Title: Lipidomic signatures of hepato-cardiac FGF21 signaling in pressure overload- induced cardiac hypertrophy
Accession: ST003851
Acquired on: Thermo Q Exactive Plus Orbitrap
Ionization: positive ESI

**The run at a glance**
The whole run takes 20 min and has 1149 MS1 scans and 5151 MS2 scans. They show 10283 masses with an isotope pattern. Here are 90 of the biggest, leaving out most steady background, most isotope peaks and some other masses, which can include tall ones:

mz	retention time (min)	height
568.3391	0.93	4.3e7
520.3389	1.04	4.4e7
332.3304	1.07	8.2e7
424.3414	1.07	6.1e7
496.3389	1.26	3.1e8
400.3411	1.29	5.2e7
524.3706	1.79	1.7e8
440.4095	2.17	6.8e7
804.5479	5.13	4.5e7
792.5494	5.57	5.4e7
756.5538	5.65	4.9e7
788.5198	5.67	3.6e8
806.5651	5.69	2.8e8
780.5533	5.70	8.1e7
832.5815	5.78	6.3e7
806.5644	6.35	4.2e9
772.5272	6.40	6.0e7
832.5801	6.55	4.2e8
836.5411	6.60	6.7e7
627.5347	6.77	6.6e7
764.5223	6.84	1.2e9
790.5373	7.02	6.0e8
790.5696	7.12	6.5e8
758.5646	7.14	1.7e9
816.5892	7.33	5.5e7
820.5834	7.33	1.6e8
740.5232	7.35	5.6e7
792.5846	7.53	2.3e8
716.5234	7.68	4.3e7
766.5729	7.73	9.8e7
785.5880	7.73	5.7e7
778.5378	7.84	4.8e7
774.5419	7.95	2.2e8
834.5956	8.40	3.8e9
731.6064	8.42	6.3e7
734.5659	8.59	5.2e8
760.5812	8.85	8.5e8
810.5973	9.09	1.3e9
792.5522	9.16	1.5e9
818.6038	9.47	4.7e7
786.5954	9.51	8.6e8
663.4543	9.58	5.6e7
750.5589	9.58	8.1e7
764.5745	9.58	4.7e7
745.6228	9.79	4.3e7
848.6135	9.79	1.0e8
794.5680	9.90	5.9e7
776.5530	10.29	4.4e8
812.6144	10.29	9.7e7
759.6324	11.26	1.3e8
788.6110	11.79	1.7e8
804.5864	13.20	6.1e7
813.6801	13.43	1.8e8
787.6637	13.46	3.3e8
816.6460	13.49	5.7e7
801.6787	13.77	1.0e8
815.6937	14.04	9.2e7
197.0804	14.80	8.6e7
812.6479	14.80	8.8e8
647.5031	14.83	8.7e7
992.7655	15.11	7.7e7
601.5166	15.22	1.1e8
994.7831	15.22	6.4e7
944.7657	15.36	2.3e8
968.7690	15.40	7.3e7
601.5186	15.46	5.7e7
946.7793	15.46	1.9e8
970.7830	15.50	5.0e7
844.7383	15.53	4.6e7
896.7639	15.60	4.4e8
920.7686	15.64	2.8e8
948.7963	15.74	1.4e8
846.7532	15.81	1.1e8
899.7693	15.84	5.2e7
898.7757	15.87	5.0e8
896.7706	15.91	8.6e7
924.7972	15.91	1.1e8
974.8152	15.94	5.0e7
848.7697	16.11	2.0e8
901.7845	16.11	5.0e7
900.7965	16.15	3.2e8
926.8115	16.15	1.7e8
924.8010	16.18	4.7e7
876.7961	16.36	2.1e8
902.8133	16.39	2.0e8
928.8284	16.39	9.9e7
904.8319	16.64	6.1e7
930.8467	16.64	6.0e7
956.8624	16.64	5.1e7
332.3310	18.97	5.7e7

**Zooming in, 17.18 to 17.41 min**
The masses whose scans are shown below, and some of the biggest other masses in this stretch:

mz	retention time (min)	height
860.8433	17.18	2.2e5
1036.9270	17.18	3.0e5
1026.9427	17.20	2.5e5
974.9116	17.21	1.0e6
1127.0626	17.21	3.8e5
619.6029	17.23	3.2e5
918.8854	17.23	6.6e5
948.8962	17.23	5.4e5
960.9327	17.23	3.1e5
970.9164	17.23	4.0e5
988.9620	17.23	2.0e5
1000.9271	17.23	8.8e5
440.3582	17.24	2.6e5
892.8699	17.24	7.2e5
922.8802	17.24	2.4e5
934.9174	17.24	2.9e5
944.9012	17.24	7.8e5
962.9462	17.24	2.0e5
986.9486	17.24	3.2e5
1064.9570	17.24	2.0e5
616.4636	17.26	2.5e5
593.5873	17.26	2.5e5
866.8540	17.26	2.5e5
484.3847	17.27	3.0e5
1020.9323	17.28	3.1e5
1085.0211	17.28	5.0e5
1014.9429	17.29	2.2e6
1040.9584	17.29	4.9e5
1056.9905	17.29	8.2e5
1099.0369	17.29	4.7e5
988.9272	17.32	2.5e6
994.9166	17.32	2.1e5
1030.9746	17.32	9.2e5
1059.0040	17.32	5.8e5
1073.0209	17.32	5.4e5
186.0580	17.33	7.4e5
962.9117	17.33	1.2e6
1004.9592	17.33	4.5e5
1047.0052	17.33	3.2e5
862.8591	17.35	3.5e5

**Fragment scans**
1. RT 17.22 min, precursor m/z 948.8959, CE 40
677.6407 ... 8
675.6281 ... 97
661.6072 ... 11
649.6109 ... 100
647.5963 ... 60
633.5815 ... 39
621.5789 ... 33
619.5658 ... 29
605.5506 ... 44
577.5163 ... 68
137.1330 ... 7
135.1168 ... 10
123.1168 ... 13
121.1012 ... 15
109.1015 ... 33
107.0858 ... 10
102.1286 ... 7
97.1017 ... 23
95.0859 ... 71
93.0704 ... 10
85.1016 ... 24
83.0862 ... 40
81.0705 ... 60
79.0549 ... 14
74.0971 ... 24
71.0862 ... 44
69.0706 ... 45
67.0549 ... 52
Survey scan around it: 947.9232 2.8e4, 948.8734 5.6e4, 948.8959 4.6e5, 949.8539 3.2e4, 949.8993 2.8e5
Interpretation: Ion formula C60H118NO6+; adduct and structure open. Estimated probability 0.99.
Assigned peaks:
  67.0549: C5H7+
  69.0706: C5H9+
  71.0862: C5H11+
  79.0549: C6H7+
  81.0705: C6H9+
  83.0862: C6H11+
  85.1016: C6H13+
  93.0704: C7H9+
  95.0859: C7H11+
  97.1017: C7H13+
  107.0858: C8H11+
  109.1015: C8H13+
  121.1012: C9H13+
  123.1168: C9H15+
  135.1168: C10H15+
  137.1330: C10H17+
  605.5506: C39H73O4+
  619.5658: C40H75O4+
  633.5815: C41H77O4+
  647.5963: C42H79O4+
  675.6281: C44H83O4+

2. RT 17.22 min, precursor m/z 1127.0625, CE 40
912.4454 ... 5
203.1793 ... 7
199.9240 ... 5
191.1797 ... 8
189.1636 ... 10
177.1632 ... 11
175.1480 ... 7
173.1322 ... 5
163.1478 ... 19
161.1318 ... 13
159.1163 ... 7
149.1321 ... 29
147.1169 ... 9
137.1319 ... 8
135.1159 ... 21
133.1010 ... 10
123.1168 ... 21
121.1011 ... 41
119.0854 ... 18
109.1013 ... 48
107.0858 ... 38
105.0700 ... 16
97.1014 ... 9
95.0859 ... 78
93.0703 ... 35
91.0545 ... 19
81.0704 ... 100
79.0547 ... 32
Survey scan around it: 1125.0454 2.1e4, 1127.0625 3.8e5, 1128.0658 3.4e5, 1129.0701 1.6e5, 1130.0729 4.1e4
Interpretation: Ion formula probably C80H136NO+. Estimated probability 0.62.
Assigned peaks:
  79.0547: C6H7+
  81.0704: C6H9+
  91.0545: C7H7+
  93.0703: C7H9+
  95.0859: C7H11+
  97.1014: C7H13+
  105.0700: C8H9+
  107.0858: C8H11+
  109.1013: C8H13+
  119.0854: C9H11+
  121.1011: C9H13+
  123.1168: C9H15+
  133.1010: C10H13+
  147.1169: C11H15+
  149.1321: C11H17+
  159.1163: C12H15+
  163.1478: C12H19+
  173.1322: C13H17+
  175.1480: C13H19+
  189.1636: C14H21+
  191.1797: C14H23+
  203.1793: C15H23+
Ranked candidates for C80H132O [M+NH4]+:
  0.29 Dolichol-16, CC(C)=CCCC(C)=CCCC(C)=CCCC(C)=CCCC(C)=CCCC(C)=CCCC(C)=CCCC(C)=CCCC(C)=CCCC(C)=CCCC(C)=CCCC(C)=CCCC(C)=CCCC(C)=CCCC(C)=CCCC(C)CCO
  0.71 none of these

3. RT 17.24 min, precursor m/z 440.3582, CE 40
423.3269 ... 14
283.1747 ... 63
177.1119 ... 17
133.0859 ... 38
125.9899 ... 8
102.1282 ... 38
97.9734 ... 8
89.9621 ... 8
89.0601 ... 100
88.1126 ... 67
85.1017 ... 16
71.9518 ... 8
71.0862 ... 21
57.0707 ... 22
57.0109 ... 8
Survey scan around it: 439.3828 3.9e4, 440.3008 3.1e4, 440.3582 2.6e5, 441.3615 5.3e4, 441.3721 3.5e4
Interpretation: Ion formula probably C22H50NO7+. Estimated probability 0.87.
Assigned peaks:
  57.0707: C4H9+
  71.0862: C5H11+
  85.1017: C6H13+
  89.0601: C4H9O2+
  133.0859: C6H13O3+
  177.1119: C8H17O4+
  283.1747: C12H27O7+

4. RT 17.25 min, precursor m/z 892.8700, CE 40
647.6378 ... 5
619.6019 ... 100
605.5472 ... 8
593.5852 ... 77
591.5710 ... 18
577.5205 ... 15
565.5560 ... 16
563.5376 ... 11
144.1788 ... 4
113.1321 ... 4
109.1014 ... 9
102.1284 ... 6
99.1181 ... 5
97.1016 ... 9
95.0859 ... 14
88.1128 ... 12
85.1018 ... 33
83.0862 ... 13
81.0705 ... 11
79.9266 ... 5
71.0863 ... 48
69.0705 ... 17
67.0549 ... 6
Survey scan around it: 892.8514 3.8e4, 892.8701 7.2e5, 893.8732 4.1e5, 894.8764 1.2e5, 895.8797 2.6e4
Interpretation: Ion formula C57H114NO5+; adduct and structure open. Estimated probability 0.99.
Assigned peaks:
  67.0549: C5H7+
  69.0705: C5H9+
  71.0863: C5H11+
  81.0705: C6H9+
  83.0862: C6H11+
  85.1018: C6H13+
  95.0859: C7H11+
  97.1016: C7H13+
  99.1181: C7H15+
  109.1014: C8H13+
  113.1321: C8H17+
  565.5560: C37H73O3+
  591.5710: C39H75O3+
  593.5852: C39H77O3+
  619.6019: C41H79O3+
  647.6378: C43H83O3+

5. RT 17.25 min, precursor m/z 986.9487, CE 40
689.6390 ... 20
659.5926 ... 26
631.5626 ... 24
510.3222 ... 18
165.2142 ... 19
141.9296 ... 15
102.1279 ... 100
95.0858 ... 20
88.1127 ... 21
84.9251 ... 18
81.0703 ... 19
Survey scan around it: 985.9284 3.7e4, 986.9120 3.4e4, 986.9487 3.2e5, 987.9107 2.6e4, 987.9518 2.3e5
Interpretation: Fragments with one fitting formula: 102.1279 C6H16N+, 95.0858 C7H11+, 88.1127 C5H14N+, 81.0703 C6H9+.

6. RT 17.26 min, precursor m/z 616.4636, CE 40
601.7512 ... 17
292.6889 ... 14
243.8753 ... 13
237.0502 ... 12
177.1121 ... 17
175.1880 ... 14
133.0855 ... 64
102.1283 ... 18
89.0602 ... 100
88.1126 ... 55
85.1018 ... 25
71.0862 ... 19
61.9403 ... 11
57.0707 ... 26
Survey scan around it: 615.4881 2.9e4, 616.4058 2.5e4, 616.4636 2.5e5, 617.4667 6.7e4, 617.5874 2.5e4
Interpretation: Ion formula probably C30H66NO11+. Estimated probability 0.77.
Assigned peaks:
  57.0707: C4H9+
  71.0862: C5H11+
  85.1018: C6H13+
  89.0602: C4H9O2+
  133.0855: C6H13O3+
  177.1121: C8H17O4+

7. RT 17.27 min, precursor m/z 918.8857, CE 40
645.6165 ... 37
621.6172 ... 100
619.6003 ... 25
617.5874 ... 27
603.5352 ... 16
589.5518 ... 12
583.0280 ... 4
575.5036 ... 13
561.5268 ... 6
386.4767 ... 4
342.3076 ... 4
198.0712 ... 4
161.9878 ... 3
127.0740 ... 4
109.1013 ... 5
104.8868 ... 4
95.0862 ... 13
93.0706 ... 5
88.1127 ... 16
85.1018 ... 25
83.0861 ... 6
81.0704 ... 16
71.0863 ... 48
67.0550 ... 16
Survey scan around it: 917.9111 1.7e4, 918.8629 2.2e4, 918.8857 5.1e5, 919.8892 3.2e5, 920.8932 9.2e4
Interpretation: Likely formula C59H112O5 ([M+NH4]+, ion C59H116NO5+). Estimated probability 0.88.
Assigned peaks:
  67.0550: C5H7+
  71.0863: C5H11+
  81.0704: C6H9+
  83.0861: C6H11+
  85.1018: C6H13+
  93.0706: C7H9+
  95.0862: C7H11+
  109.1013: C8H13+
  561.5268: C37H69O3+
  617.5874: C41H77O3+
  621.6172: C41H81O3+
  645.6165: C43H81O3+

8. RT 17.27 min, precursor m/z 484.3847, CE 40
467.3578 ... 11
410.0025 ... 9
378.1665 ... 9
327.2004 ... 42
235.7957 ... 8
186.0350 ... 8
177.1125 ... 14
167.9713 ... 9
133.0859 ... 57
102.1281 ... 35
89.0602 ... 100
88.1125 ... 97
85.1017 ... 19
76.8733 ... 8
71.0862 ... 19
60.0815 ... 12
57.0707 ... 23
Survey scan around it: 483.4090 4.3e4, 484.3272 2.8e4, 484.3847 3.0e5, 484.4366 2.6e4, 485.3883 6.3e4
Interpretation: Ion formula probably C24H54NO8+. Estimated probability 0.85. Likely class: Organooxygen compounds.
Assigned peaks:
  57.0707: C4H9+
  71.0862: C5H11+
  85.1017: C6H13+
  89.0602: C4H9O2+
  133.0859: C6H13O3+
  177.1125: C8H17O4+
  327.2004: C14H31O8+
  467.3578: C24H51O8+ (loss of NH3)

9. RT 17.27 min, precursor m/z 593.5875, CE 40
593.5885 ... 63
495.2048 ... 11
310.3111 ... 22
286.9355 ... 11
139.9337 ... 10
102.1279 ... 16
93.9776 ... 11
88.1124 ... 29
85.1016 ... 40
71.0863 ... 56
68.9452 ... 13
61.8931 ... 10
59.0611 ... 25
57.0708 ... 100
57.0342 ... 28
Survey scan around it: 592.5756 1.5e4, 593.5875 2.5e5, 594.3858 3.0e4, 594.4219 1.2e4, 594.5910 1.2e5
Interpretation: Comes out with scan 4, which has this ion among its fragments, so it may be a piece broken off in the ion source. Going by this scan only: Fragments with one fitting formula: 102.1279 C6H16N+, 88.1124 C5H14N+, 85.1016 C6H13+, 71.0863 C5H11+, 59.0611 C2H7N2+, 57.0708 C4H9+, 57.0342 C3H5O+.

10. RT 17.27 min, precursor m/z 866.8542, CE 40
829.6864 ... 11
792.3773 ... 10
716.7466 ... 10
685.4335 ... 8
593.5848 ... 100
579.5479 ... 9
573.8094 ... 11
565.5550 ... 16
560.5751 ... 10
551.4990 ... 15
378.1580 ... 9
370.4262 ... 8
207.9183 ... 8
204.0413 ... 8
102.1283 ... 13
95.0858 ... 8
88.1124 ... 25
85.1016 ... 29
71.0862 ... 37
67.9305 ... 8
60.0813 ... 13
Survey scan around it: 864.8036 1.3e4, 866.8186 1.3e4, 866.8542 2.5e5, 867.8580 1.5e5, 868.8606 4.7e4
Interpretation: Ion formula probably C55H112NO5+. This scan alone may not settle the call.

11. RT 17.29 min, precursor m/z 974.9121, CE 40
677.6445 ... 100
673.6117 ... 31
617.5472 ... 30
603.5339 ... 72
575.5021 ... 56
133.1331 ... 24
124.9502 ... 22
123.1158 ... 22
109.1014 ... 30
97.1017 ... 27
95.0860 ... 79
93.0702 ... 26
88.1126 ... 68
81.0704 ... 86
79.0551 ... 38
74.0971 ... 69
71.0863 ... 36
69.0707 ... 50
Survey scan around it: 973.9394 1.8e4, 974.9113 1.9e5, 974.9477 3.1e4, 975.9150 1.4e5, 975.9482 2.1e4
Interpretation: Ion formula C62H120NO6+; adduct and structure open. Estimated probability 0.98. Likely class: Glycerolipids.
Assigned peaks:
  69.0707: C5H9+
  71.0863: C5H11+
  79.0551: C6H7+
  81.0704: C6H9+
  93.0702: C7H9+
  95.0860: C7H11+
  97.1017: C7H13+
  109.1014: C8H13+
  575.5021: C37H67O4+
  603.5339: C39H71O4+
  673.6117: C44H81O4+
  677.6445: C44H85O4+

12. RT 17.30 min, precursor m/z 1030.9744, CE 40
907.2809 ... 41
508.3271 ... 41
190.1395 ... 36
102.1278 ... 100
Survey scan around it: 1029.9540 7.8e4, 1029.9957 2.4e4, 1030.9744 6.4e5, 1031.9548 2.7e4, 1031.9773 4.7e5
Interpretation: Ion formula probably C66H128NO6+. This scan alone may not settle the call. Some main peaks are unassigned, so the spectrum may be mixed.

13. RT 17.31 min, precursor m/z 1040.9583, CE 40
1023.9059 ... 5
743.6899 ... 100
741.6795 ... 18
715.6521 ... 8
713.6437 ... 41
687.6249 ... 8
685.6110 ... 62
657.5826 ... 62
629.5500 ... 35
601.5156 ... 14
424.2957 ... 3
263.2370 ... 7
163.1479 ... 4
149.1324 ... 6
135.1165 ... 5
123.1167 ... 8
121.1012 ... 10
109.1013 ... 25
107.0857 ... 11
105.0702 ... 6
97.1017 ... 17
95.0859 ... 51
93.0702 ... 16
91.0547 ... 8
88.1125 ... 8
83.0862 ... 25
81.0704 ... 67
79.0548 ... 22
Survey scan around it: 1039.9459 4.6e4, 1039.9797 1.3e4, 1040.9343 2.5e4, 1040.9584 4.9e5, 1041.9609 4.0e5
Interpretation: Ion formula C67H126NO6+; adduct and structure open. Estimated probability 0.95.
Assigned peaks:
  79.0548: C6H7+
  81.0704: C6H9+
  83.0862: C6H11+
  91.0547: C7H7+
  93.0702: C7H9+
  95.0859: C7H11+
  97.1017: C7H13+
  105.0702: C8H9+
  107.0857: C8H11+
  109.1013: C8H13+
  121.1012: C9H13+
  123.1167: C9H15+
  135.1165: C10H15+
  149.1324: C11H17+
  163.1479: C12H19+
  263.2370: C18H31O+
  629.5500: C41H73O4+
  657.5826: C43H77O4+
  685.6110: C45H81O4+
  713.6437: C47H85O4+
  741.6795: C49H89O4+
  743.6899: C49H91O4+

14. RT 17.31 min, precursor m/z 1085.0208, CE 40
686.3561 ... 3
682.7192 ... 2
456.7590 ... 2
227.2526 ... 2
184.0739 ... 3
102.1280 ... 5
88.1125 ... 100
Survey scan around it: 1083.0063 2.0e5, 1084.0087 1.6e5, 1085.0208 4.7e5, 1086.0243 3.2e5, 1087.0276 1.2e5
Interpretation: Ion formula probably C70H134NO6+. Estimated probability 0.79.

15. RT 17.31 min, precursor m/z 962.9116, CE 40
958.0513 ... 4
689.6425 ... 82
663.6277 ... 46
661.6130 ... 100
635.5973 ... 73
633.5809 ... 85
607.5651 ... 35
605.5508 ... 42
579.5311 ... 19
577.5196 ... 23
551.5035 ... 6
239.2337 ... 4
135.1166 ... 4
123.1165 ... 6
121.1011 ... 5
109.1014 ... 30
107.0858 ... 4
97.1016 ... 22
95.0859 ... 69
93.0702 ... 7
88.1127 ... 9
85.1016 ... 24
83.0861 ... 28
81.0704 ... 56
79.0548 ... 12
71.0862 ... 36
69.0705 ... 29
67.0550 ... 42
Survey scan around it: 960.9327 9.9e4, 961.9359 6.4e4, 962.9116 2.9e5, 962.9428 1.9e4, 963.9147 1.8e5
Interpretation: triacylglycerol; TG 58:1; C61H116O6; [M+NH4]+.
Assigned peaks:
  67.0550: C5H7+
  69.0705: C5H9+
  71.0862: C5H11+
  79.0548: C6H7+
  81.0704: C6H9+
  83.0861: C6H11+
  85.1016: C6H13+
  88.1127: C5H14N+
  93.0702: C7H9+
  95.0859: C7H11+
  97.1016: C7H13+
  107.0858: C8H11+
  109.1014: C8H13+
  121.1011: C9H13+
  123.1165: C9H15+
  135.1166: C10H15+
  551.5035: C35H67O4+
  577.5196: C37H69O4+
  605.5508: C39H73O4+
  607.5651: C39H75O4+
  633.5809: C41H77O4+
  635.5973: C41H79O4+
  661.6130: C43H81O4+
  663.6277: C43H83O4+
  689.6425: C45H85O4+

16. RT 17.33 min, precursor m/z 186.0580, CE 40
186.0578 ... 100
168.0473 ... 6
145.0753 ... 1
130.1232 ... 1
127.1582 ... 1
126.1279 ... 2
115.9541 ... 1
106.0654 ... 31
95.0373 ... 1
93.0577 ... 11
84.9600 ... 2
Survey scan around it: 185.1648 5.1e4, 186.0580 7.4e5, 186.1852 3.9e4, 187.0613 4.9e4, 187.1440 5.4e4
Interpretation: Ion formula probably C8H12NO2S+. Estimated probability 0.62.
Assigned peaks:
  93.0577: C6H7N+•
  106.0654: C7H8N+ (loss of CH4O2S)
  168.0473: C8H10NOS+ (loss of H2O)
  186.0578: C8H12NO2S+ precursor

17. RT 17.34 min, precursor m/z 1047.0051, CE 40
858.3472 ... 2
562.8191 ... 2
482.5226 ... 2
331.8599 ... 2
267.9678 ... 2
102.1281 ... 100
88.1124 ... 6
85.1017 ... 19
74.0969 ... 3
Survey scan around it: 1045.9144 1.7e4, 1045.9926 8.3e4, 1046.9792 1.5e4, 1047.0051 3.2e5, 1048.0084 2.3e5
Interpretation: Fragments with one fitting formula: 102.1281 C6H16N+, 88.1124 C5H14N+, 85.1017 C6H13+.

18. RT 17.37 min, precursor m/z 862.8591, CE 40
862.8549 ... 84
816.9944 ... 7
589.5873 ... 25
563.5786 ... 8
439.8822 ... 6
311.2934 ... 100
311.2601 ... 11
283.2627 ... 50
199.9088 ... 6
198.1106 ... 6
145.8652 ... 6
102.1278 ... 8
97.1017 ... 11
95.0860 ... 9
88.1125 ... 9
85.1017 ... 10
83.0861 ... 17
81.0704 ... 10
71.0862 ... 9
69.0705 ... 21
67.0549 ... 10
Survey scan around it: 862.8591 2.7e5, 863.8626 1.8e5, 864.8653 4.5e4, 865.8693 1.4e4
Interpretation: Fragments with one fitting formula: 102.1278 C6H16N+, 97.1017 C7H13+, 95.0860 C7H11+, 88.1125 C5H14N+, 85.1017 C6H13+, 83.0861 C6H11+, 81.0704 C6H9+, 71.0862 C5H11+, 69.0705 C5H9+, 67.0549 C5H7+.

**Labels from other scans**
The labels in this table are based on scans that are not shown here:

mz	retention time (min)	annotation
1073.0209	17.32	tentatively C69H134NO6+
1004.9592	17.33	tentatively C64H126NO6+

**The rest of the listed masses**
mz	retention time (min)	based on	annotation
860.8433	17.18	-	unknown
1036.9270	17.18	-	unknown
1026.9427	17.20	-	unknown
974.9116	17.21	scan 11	C62H120NO6+
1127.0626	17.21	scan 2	tentatively C80H136NO+
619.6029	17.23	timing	probably an in-source fragment of the molecule that gives 892.8699 (C57H114NO5+)
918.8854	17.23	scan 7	probably C59H112O5 [M+NH4]+
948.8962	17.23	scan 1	C60H118NO6+
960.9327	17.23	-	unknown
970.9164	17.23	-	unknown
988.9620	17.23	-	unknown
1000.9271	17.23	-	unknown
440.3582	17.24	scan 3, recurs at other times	tentatively C22H50NO7+ (perhaps background, or a peak's tail)
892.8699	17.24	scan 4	C57H114NO5+
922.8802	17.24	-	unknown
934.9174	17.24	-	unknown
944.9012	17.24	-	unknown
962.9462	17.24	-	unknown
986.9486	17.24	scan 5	unknown
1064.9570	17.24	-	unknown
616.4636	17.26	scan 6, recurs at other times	tentatively C30H66NO11+ (perhaps background, or a peak's tail)
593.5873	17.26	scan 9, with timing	probably an in-source fragment of the molecule that gives 892.8699 (C57H114NO5+)
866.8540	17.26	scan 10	tentatively C55H112NO5+
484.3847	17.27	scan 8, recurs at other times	tentatively C24H54NO8+ (perhaps background, or a peak's tail)
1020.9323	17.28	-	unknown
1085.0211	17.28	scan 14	tentatively C70H134NO6+
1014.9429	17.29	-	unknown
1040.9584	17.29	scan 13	C67H126NO6+
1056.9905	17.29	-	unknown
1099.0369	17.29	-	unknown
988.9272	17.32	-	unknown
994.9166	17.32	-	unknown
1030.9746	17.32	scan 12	tentatively C66H128NO6+ (the spectrum may be mixed)
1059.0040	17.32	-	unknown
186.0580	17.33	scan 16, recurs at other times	tentatively C8H12NO2S+ (perhaps background, or a peak's tail)
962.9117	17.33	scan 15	TG 58:1, C61H116O6 [M+NH4]+
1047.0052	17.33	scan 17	unknown
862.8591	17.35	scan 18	unknown